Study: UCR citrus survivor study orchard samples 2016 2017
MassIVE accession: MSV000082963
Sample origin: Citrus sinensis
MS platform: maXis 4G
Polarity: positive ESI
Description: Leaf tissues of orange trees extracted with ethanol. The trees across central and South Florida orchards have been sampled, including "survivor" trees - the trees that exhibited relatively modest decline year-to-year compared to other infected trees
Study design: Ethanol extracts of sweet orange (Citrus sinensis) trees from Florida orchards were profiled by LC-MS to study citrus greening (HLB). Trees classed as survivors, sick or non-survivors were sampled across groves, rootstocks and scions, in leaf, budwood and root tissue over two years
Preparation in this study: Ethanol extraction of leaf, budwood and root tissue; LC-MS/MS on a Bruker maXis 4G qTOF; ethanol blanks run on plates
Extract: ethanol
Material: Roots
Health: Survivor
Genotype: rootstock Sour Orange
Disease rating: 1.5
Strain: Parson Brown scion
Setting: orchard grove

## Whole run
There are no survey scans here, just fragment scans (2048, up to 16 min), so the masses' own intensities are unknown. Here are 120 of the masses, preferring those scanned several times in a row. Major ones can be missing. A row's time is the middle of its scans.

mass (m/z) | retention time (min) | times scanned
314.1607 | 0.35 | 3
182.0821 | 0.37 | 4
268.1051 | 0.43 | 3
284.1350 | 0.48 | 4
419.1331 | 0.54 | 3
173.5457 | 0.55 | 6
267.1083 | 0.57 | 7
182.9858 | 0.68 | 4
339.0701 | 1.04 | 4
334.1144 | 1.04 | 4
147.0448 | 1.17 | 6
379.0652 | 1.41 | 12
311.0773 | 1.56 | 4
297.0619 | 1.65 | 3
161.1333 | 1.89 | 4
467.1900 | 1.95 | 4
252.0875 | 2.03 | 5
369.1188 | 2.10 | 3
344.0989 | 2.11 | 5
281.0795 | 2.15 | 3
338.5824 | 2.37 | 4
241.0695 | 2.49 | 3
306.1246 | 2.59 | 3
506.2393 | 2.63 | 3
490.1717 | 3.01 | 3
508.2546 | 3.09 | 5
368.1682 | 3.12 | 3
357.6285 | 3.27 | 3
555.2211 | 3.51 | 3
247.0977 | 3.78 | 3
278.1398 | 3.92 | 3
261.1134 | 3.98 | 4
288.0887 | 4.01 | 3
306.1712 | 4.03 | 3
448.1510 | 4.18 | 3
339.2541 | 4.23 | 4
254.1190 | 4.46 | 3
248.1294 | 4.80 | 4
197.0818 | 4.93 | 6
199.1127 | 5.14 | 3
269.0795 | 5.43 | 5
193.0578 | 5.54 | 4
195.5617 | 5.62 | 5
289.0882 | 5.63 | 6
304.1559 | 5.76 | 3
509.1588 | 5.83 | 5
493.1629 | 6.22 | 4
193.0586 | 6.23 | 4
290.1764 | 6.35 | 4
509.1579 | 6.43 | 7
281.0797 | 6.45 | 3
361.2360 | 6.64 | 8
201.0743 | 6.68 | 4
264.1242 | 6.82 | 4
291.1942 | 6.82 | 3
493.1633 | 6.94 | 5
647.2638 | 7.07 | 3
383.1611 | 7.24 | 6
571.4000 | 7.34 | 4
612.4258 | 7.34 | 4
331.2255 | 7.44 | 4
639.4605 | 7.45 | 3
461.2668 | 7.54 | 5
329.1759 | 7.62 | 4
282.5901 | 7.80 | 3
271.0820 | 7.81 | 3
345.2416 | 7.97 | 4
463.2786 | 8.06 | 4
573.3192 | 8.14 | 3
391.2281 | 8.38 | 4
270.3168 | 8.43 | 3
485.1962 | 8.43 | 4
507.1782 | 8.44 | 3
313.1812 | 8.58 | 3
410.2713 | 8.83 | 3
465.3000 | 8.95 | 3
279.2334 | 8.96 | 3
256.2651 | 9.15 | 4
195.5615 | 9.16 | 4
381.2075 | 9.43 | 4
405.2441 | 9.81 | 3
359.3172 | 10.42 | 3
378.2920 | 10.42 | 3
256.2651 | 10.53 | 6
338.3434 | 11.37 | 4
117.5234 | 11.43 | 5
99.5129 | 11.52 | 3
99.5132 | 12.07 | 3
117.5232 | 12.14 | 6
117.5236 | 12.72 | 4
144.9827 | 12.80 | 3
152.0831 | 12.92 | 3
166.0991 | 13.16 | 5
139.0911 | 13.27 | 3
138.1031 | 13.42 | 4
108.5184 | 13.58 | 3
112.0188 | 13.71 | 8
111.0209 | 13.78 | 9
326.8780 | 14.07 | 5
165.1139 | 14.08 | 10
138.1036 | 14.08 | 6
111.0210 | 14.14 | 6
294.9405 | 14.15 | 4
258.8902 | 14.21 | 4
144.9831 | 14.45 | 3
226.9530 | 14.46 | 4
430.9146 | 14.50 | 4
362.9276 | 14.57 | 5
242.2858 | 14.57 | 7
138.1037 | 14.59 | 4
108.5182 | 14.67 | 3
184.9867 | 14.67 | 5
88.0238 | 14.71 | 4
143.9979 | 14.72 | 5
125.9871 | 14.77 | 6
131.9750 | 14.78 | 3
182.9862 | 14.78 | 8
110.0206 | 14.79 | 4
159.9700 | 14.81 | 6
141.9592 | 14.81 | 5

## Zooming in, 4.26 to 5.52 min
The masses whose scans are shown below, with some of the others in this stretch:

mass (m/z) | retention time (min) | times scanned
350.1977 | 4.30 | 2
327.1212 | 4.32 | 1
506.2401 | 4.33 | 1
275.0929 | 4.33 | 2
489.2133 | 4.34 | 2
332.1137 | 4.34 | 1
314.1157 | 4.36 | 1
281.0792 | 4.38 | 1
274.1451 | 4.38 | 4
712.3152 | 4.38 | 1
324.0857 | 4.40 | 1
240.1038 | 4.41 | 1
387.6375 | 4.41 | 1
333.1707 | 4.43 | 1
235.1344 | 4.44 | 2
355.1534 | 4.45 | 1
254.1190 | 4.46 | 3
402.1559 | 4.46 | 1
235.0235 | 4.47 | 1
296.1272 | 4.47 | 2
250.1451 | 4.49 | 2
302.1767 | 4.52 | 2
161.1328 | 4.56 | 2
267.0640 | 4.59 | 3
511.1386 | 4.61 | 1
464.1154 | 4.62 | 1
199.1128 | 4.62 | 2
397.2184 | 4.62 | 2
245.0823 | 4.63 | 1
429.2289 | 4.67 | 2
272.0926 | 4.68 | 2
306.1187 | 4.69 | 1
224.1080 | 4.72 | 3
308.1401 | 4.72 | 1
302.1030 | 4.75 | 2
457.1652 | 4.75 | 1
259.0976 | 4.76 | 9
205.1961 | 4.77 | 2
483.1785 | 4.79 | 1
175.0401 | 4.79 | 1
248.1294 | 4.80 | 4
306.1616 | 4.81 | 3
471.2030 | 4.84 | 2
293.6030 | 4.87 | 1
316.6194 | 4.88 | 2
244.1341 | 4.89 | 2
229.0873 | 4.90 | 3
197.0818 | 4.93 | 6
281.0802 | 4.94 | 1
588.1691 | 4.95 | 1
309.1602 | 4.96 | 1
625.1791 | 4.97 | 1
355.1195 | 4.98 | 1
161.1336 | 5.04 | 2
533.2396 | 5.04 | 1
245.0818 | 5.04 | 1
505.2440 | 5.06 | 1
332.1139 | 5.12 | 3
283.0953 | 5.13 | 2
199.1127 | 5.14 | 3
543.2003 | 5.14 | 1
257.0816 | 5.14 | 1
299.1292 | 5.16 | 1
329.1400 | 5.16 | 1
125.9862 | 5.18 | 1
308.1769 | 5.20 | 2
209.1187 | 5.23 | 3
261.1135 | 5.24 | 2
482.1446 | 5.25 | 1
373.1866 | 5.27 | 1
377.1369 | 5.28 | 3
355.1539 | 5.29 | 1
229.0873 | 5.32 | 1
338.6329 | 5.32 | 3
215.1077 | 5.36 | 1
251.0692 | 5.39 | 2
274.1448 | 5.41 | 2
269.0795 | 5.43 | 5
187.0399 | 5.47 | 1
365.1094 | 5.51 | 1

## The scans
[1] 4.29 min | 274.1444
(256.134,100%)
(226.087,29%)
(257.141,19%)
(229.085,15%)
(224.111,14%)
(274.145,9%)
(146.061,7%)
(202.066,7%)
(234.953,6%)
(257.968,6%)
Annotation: C16H20NO3+; most likely C16H19NO3 as [M+H]+. No structure assigned. Likely class: Quinolines and derivatives.
Ranked candidates for C16H19NO3 [M+H]+:
  45% COc1c(C=CC(C)(C)O)c(=O)n(C)c2ccccc12
  55% something else
Annotated peaks:
  m/z 146.061 C9H8NO+
  m/z 226.087 C14H12NO2+
  m/z 229.085 C14H13O3+
  m/z 256.134 C16H18NO2+
  m/z 274.145 C16H20NO3+ (precursor)

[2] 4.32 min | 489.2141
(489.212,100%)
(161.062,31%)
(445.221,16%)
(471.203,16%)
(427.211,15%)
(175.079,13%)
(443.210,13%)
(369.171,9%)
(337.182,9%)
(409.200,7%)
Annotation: C26H33O9+; most likely C26H32O9 as [M+H]+. No structure assigned.
Annotated peaks:
  m/z 161.062 C10H9O2+
  m/z 337.182 C22H25O3+
  m/z 369.171 C22H25O5+
  m/z 409.200 C25H29O5+
  m/z 427.211 C25H31O6+
  m/z 443.210 C25H31O7+
  m/z 445.221 C25H33O7+
  m/z 471.203 C26H31O8+
  m/z 489.212 C26H33O9+ (precursor)

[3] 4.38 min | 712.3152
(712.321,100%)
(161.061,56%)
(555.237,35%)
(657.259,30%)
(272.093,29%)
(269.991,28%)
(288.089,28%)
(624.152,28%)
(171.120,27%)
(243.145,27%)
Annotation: Tentative composition C34H50NO15+. Another ion of the same compound would help confirm this.
Annotated peaks:
  m/z 161.061 C10H9O2+
  m/z 272.093 C15H14NO4+
  m/z 288.089 C15H14NO5+
  m/z 712.321 C34H50NO15+ (precursor)

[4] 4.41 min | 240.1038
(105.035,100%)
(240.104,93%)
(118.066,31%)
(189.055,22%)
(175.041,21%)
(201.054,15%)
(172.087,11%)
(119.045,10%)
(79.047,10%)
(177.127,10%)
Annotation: C15H14NO2+; most likely C15H13NO2 as [M+H]+. No structure assigned. This scan alone may not settle the call.
Annotated peaks:
  m/z 105.035 C7H5O+
  m/z 118.066 C8H8N+
  m/z 240.104 C15H14NO2+ (precursor)

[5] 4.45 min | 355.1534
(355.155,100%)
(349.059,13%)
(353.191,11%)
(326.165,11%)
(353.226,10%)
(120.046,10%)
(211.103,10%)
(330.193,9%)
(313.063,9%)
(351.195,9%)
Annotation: Tentative composition C19H24NaO5+. Another ion of the same compound would help confirm this.

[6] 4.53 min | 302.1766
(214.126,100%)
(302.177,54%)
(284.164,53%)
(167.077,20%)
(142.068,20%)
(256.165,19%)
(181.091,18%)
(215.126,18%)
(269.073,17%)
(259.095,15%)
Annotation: C18H24NO3+; most likely C18H23NO3 as [M+H]+. No structure assigned. Likely class: Indoles and derivatives. This scan alone may not settle the call.
Annotated peaks:
  m/z 214.126 C14H16NO+
  m/z 284.164 C18H22NO2+
  m/z 302.177 C18H24NO3+ (precursor)

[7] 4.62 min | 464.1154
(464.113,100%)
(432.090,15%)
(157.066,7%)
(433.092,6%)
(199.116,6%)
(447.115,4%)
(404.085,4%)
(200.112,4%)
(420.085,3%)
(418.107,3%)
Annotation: Losses from the precursor: CH4O to 432.090.

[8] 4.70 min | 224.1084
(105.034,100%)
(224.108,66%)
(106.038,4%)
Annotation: Composition C15H14NO+; not identified further.
Annotated peaks:
  m/z 105.034 C7H5O+
  m/z 224.108 C15H14NO+ (precursor)

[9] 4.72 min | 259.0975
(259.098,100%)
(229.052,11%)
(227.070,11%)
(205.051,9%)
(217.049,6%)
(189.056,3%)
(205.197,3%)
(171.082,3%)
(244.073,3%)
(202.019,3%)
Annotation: Composition C15H15O4+; not identified further.
Annotated peaks:
  m/z 171.082 C12H11O+
  m/z 189.056 C11H9O3+
  m/z 205.051 C11H9O4+
  m/z 217.049 C12H9O4+
  m/z 227.070 C14H11O3+
  m/z 229.052 C13H9O4+
  m/z 259.098 C15H15O4+ (precursor)

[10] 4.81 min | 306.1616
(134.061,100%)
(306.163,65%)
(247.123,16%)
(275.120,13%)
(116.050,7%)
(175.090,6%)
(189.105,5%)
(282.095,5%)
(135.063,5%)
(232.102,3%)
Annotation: C19H20N3O+; most likely C19H19N3O as [M+H]+. No structure assigned.
Annotated peaks:
  m/z 116.050 C8H6N+
  m/z 134.061 C8H8NO+
  m/z 247.123 C17H15N2+
  m/z 275.120 C18H15N2O+
  m/z 306.163 C19H20N3O+ (precursor)

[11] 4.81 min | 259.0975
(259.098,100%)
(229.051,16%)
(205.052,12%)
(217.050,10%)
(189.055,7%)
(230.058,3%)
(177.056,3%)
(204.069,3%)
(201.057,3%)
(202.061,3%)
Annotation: Composition C15H15O4+; not identified further.
Annotated peaks:
  m/z 177.056 C10H9O3+
  m/z 189.055 C11H9O3+
  m/z 201.057 C12H9O3+
  m/z 205.052 C11H9O4+
  m/z 217.050 C12H9O4+
  m/z 229.051 C13H9O4+
  m/z 259.098 C15H15O4+ (precursor)

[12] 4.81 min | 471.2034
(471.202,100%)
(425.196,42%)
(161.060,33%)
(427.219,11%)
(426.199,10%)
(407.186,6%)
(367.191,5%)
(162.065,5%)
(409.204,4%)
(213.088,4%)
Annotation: Level 3: C26H30O8 | [M+H]+ | Limonin or isomer | CC1(C)OC2CC(=O)OCC23C1CC(=O)C1(C)C3CCC2(C)C(c3ccoc3)OC(=O)C3OC321.
Annotated peaks:
  m/z 161.060 C10H9O2+
  m/z 367.191 C23H27O4+
  m/z 407.186 C25H27O5+
  m/z 409.204 C25H29O5+
  m/z 425.196 C25H29O6+
  m/z 471.202 C26H31O8+ (precursor)

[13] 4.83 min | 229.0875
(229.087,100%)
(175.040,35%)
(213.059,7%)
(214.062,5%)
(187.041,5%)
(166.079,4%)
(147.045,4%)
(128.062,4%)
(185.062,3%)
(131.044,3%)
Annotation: Composition C14H13O3+; not identified further. Likely class: Coumarins and derivatives.
Ranked candidates:
  10% Marmesin, CC(C)(O)C1Cc2cc3ccc(=O)oc3cc2O1 as [M+H-H2O]+
  10% angenomalin, C=C(C)C1Cc2c(ccc3ccc(=O)oc23)O1 as [M+H]+
  7% 2-prop-1-en-2-yl-2,3-dihydrofuro[2,3-g]chromen-6-one, C=C(C)C1Cc2cc3oc(=O)ccc3cc2O1 as [M+H]+
  73% something else
Annotated peaks:
  m/z 147.045 C9H7O2+
  m/z 175.040 C10H7O3+
  m/z 185.062 C12H9O2+
  m/z 187.041 C11H7O3+
  m/z 229.087 C14H13O3+ (precursor)

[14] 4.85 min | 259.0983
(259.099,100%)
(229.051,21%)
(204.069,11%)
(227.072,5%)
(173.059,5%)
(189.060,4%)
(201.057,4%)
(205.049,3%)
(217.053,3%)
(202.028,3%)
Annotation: Composition C15H15O4+; not identified further.
Ranked candidates for C15H14O4 [M+H]+:
  7% 5-Methoxyseselin, COc1cc2c(c3oc(=O)ccc13)C=CC(C)(C)O2
  4% Xanthoxyletin, COc1c2c(cc3oc(=O)ccc13)OC(C)(C)C=C2
  89% something else
Annotated peaks:
  m/z 201.057 C12H9O3+
  m/z 205.049 C11H9O4+
  m/z 227.072 C14H11O3+
  m/z 229.051 C13H9O4+
  m/z 259.099 C15H15O4+ (precursor)

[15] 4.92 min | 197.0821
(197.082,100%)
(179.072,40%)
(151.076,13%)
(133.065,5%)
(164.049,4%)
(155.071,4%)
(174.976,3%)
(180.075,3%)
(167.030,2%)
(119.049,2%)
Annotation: C10H12O4, [M+H]+: Xanthoxylin or an isomer (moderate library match). COc1cc(O)c(C(C)=O)c(OC)c1.
Annotated peaks:
  m/z 119.049 C8H7O+
  m/z 133.065 C9H9O+
  m/z 151.076 C9H11O2+
  m/z 155.071 C8H11O3+
  m/z 179.072 C10H11O3+
  m/z 197.082 C10H13O4+ (precursor)

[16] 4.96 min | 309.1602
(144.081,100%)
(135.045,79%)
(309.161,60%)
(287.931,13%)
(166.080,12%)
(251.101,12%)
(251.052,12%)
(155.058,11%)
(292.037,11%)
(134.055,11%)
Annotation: C19H21N2O2+; most likely C19H20N2O2 as [M+H]+. No structure assigned.
Annotated peaks:
  m/z 135.045 C8H7O2+
  m/z 144.081 C10H10N+
  m/z 309.161 C19H21N2O2+ (precursor)

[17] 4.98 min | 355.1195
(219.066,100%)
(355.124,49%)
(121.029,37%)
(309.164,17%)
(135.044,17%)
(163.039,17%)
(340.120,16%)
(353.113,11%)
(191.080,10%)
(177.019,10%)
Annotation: Unknown.

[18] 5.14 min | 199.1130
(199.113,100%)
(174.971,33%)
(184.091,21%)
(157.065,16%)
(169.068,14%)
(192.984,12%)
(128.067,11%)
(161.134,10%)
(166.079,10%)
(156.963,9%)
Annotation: Tentative composition C14H15O+. This scan alone may not settle the call.

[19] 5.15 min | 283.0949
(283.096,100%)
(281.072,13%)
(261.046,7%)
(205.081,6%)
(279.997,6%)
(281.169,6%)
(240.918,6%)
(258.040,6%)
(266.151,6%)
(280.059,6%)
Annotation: Composition C15H16NaO4+; not identified further. Another ion of the same compound would help confirm this.

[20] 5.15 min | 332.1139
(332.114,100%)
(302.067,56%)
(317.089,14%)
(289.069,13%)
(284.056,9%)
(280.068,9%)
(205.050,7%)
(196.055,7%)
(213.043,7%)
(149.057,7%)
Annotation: C17H18NO6+; most likely C17H17NO6 as [M+H]+. No structure assigned.
Annotated peaks:
  m/z 205.050 C11H9O4+
  m/z 284.056 C15H10NO5+
  m/z 302.067 C15H12NO6+
  m/z 332.114 C17H18NO6+ (precursor)

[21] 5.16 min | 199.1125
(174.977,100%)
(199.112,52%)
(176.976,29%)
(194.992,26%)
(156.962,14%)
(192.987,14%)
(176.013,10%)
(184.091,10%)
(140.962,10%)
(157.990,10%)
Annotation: Composition C14H15O+; not identified further. This scan alone may not settle the call. Some main peaks are unassigned, so the spectrum may be mixed.

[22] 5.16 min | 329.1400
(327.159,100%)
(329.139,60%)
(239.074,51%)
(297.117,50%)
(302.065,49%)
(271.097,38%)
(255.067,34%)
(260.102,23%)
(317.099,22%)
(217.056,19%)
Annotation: Losses from the precursor: CH4O to 297.117.

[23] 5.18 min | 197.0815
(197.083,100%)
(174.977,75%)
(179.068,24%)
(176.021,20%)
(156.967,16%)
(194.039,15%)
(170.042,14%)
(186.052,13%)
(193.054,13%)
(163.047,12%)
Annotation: Tentative composition C10H13O4+. This scan alone may not settle the call. Some main peaks are unassigned, so the spectrum may be mixed.

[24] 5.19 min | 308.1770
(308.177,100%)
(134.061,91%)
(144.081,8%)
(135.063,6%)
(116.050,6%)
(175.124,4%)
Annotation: Likely Evodiamide, CNc1ccccc1C(=O)N(C)CCc1c[nH]c2ccccc12 (C19H21N3O, [M+H]+).
Ranked candidates for C19H21N3O [M+H]+:
  74% Evodiamide, CNc1ccccc1C(=O)N(C)CCc1c[nH]c2ccccc12
  26% something else
Annotated peaks:
  m/z 116.050 C8H6N+ (*c1c[nH]c2ccccc12)
  m/z 134.061 C8H8NO+ (*C(=O)c1ccccc1NC)
  m/z 144.081 C10H10N+ (*CCc1c[nH]c2ccccc12)
  m/z 308.177 C19H22N3O+ (precursor)

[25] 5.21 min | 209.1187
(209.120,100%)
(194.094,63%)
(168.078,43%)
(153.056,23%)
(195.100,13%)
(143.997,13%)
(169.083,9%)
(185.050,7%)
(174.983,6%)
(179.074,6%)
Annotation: C12H17O3+; most likely C12H16O3 as [M+H]+. No structure assigned. This scan alone may not settle the call.
Ranked candidates for C12H16O3 [M+H]+:
  23% Elemicin, C=CCc1cc(OC)c(OC)c(OC)c1
  14% gamma-Asarone, C=CCc1cc(OC)c(OC)cc1OC
  12% alpha-Asarone, CC=Cc1cc(OC)c(OC)cc1OC
  3% 1,3,5-trimethoxy-2-prop-2-enylbenzene, C=CCc1c(OC)cc(OC)cc1OC
  48% something else
Annotated peaks:
  m/z 153.056 C8H9O3+
  m/z 209.120 C12H17O3+ (precursor)

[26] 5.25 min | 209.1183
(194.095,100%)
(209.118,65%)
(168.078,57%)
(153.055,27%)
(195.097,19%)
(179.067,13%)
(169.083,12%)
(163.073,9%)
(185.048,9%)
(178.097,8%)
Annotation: C12H17O3+; most likely C12H16O3 as [M+H]+. No structure assigned. This scan alone may not settle the call.
Ranked candidates for C12H16O3 [M+H]+:
  23% Elemicin, C=CCc1cc(OC)c(OC)c(OC)c1
  14% gamma-Asarone, C=CCc1cc(OC)c(OC)cc1OC
  12% alpha-Asarone, CC=Cc1cc(OC)c(OC)cc1OC
  3% 1,3,5-trimethoxy-2-prop-2-enylbenzene, C=CCc1c(OC)cc(OC)cc1OC
  48% something else
Annotated peaks:
  m/z 153.055 C8H9O3+
  m/z 209.118 C12H17O3+ (precursor)

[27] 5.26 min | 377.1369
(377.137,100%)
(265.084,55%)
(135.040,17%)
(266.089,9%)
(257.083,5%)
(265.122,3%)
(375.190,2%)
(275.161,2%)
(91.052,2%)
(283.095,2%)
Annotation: C21H22NaO5+; most likely C21H22O5 as [M+Na]+. No structure assigned.
Annotated peaks:
  m/z 257.083 C15H13O4+
  m/z 265.084 C15H14NaO3+
  m/z 283.095 C15H16NaO4+
  m/z 377.137 C21H22NaO5+ (precursor)

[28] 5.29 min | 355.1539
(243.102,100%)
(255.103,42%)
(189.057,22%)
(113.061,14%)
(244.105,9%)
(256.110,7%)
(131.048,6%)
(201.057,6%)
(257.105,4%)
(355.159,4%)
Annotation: Comes out with scan 27, and together they fit one molecule, C21H22O5, as [M+Na]+ there and [M+H]+ here. That would make the ion C21H23O5+.
Annotated peaks:
  m/z 113.061 C6H9O2+
  m/z 189.057 C11H9O3+
  m/z 201.057 C12H9O3+
  m/z 243.102 C15H15O3+
  m/z 255.103 C16H15O3+
  m/z 355.159 C21H23O5+ (precursor)

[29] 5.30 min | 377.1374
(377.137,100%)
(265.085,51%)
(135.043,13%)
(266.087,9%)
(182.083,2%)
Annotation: C21H22NaO5+; most likely C21H22O5 as [M+Na]+. No structure assigned.
Annotated peaks:
  m/z 135.043 C6H8NaO2+
  m/z 377.137 C21H22NaO5+ (precursor)

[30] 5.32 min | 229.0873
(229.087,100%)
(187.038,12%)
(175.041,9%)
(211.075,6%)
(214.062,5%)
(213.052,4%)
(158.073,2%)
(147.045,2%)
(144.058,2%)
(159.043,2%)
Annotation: Composition C14H13O3+; not identified further.
Annotated peaks:
  m/z 147.045 C9H7O2+
  m/z 175.041 C10H7O3+
  m/z 187.038 C11H7O3+
  m/z 211.075 C14H11O2+
  m/z 229.087 C14H13O3+ (precursor)

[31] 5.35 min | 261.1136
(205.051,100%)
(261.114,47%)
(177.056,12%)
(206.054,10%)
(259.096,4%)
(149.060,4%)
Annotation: C15H17O4+; most likely C15H16O4 as [M+H]+. No structure assigned. Likely class: Coumarins and derivatives.
Annotated peaks:
  m/z 177.056 C10H9O3+
  m/z 205.051 C11H9O4+
  m/z 261.114 C15H17O4+ (precursor)

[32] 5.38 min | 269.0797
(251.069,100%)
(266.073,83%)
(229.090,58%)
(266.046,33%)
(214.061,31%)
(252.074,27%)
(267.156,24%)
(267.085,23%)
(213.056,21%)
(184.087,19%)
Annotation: Tentative composition C14H14NaO4+. This scan alone may not settle the call. Some main peaks are unassigned, so the spectrum may be mixed.

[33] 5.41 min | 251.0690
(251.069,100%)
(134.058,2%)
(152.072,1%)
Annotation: Tentative composition C14H12NaO3+. This scan alone may not settle the call.

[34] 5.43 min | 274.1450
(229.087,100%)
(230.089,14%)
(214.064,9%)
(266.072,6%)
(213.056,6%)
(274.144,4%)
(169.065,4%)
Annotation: Composition C16H20NO3+; not identified further.
Annotated peaks:
  m/z 229.087 C14H13O3+
  m/z 274.144 C16H20NO3+ (precursor)

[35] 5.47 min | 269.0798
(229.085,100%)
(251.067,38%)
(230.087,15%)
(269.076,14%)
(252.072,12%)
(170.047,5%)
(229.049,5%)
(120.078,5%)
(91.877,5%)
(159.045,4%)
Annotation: C14H14NaO4+; most likely C14H14O4 as [M+Na]+. No structure assigned. This scan alone may not settle the call.
Annotated peaks:
  m/z 159.045 C10H7O2+

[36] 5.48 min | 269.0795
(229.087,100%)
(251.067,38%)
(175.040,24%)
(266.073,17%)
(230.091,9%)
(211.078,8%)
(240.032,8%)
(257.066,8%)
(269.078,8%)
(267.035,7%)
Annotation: Tentative composition C14H14NaO4+. This scan alone may not settle the call.
Annotated peaks:
  m/z 175.040 C10H7O3+
  m/z 211.078 C14H11O2+
  m/z 229.087 C14H13O3+
  m/z 251.067 C14H12NaO3+
  m/z 269.078 C14H14NaO4+ (precursor)

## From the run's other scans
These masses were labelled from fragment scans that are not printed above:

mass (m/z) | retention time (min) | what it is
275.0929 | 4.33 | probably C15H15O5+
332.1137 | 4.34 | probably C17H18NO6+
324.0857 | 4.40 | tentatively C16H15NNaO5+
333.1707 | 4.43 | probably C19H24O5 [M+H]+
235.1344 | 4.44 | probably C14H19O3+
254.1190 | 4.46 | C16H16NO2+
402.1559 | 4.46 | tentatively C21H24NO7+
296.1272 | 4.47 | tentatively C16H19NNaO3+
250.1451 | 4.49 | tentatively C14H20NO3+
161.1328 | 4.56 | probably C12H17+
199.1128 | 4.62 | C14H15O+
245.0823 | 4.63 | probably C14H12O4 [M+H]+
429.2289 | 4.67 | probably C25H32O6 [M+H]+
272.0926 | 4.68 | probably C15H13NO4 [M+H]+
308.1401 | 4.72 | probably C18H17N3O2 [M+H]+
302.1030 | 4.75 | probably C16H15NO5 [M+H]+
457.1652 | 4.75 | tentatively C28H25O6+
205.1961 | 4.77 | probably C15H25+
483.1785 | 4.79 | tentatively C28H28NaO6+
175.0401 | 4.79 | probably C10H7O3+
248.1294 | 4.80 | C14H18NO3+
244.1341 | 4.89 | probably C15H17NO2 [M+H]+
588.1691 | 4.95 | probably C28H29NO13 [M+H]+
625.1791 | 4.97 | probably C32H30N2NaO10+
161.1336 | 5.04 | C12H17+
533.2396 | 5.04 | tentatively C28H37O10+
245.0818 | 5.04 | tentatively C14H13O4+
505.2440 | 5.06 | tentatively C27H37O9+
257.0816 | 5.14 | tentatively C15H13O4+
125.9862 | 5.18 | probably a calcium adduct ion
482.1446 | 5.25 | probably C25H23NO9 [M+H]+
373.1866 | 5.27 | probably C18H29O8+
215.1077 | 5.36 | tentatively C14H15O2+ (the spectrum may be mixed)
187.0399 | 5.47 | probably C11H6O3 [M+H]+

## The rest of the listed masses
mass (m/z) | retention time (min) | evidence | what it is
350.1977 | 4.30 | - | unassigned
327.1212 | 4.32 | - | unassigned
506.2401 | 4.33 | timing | probably [M+NH4]+ of the molecule that gives 489.2133 (C26H32O9)
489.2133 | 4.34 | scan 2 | probably C26H32O9 [M+H]+
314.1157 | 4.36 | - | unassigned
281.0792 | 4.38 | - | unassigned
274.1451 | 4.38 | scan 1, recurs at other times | probably C16H19NO3 [M+H]+ (perhaps background, or a peak's tail)
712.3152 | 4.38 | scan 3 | tentatively C34H50NO15+
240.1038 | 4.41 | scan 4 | probably C15H13NO2 [M+H]+
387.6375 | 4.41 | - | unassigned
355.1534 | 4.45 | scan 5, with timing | probably [M+Na]+ of the molecule that gives 333.1707 (C19H24O5)
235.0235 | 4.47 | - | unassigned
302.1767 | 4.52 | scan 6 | probably C18H23NO3 [M+H]+
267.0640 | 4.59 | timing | probably [M+Na]+ of the molecule that gives 245.0823 (C14H12O4)
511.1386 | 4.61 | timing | probably [2M+Na]+ of the molecule that gives 245.0823 (C14H12O4)
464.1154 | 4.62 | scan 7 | unassigned
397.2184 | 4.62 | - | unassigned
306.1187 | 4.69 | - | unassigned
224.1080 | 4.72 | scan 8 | C15H14NO+
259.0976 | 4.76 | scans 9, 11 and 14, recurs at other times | C15H15O4+ (perhaps background, or a peak's tail)
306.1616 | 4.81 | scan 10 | probably C19H19N3O [M+H]+
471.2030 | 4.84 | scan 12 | tentatively Limonin or an isomer, C26H30O8 [M+H]+
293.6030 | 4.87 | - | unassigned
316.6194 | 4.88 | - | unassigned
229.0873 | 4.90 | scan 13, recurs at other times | C14H13O3+ (perhaps background, or a peak's tail)
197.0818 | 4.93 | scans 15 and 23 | tentatively Xanthoxylin or an isomer, C10H12O4 [M+H]+
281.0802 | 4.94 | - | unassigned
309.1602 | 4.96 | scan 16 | probably C19H20N2O2 [M+H]+
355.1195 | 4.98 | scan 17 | unassigned
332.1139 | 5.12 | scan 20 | probably C17H17NO6 [M+H]+
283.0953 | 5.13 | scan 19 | probably C15H16NaO4+
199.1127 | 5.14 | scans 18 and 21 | tentatively C14H15O+
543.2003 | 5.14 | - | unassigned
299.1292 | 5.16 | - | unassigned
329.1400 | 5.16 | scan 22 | unassigned
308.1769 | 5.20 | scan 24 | likely Evodiamide, C19H21N3O [M+H]+
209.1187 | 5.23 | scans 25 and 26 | probably C12H16O3 [M+H]+
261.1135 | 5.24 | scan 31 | probably C15H16O4 [M+H]+
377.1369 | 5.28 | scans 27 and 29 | probably C21H22O5 [M+Na]+
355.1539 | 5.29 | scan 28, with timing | probably [M+H]+ of the molecule that gives 377.1369 (C21H22O5)
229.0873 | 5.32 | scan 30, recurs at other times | C14H13O3+ (perhaps background, or a peak's tail)
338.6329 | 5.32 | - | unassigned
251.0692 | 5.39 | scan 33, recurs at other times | tentatively C14H12NaO3+ (perhaps background, or a peak's tail)
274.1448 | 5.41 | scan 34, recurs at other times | C16H20NO3+ (perhaps background, or a peak's tail)
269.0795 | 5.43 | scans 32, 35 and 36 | probably C14H14O4 [M+Na]+
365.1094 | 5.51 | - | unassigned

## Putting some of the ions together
- At 4.34 min, 2 masses probably come from one molecule, C26H32O9: 489.2133 [M+H]+ and 506.2401 [M+NH4]+.
- At 4.43 min, 2 masses probably come from one molecule, C19H24O5: 333.1707 [M+H]+ and 355.1534 [M+Na]+.
- At 4.63 min, 3 masses probably come from one molecule, C14H12O4: 245.0823 [M+H]+, 267.0640 [M+Na]+ and 511.1386 [2M+Na]+.
- At 5.28 min, 2 masses probably come from one molecule, C21H22O5: 377.1369 [M+Na]+ and 355.1539 [M+H]+.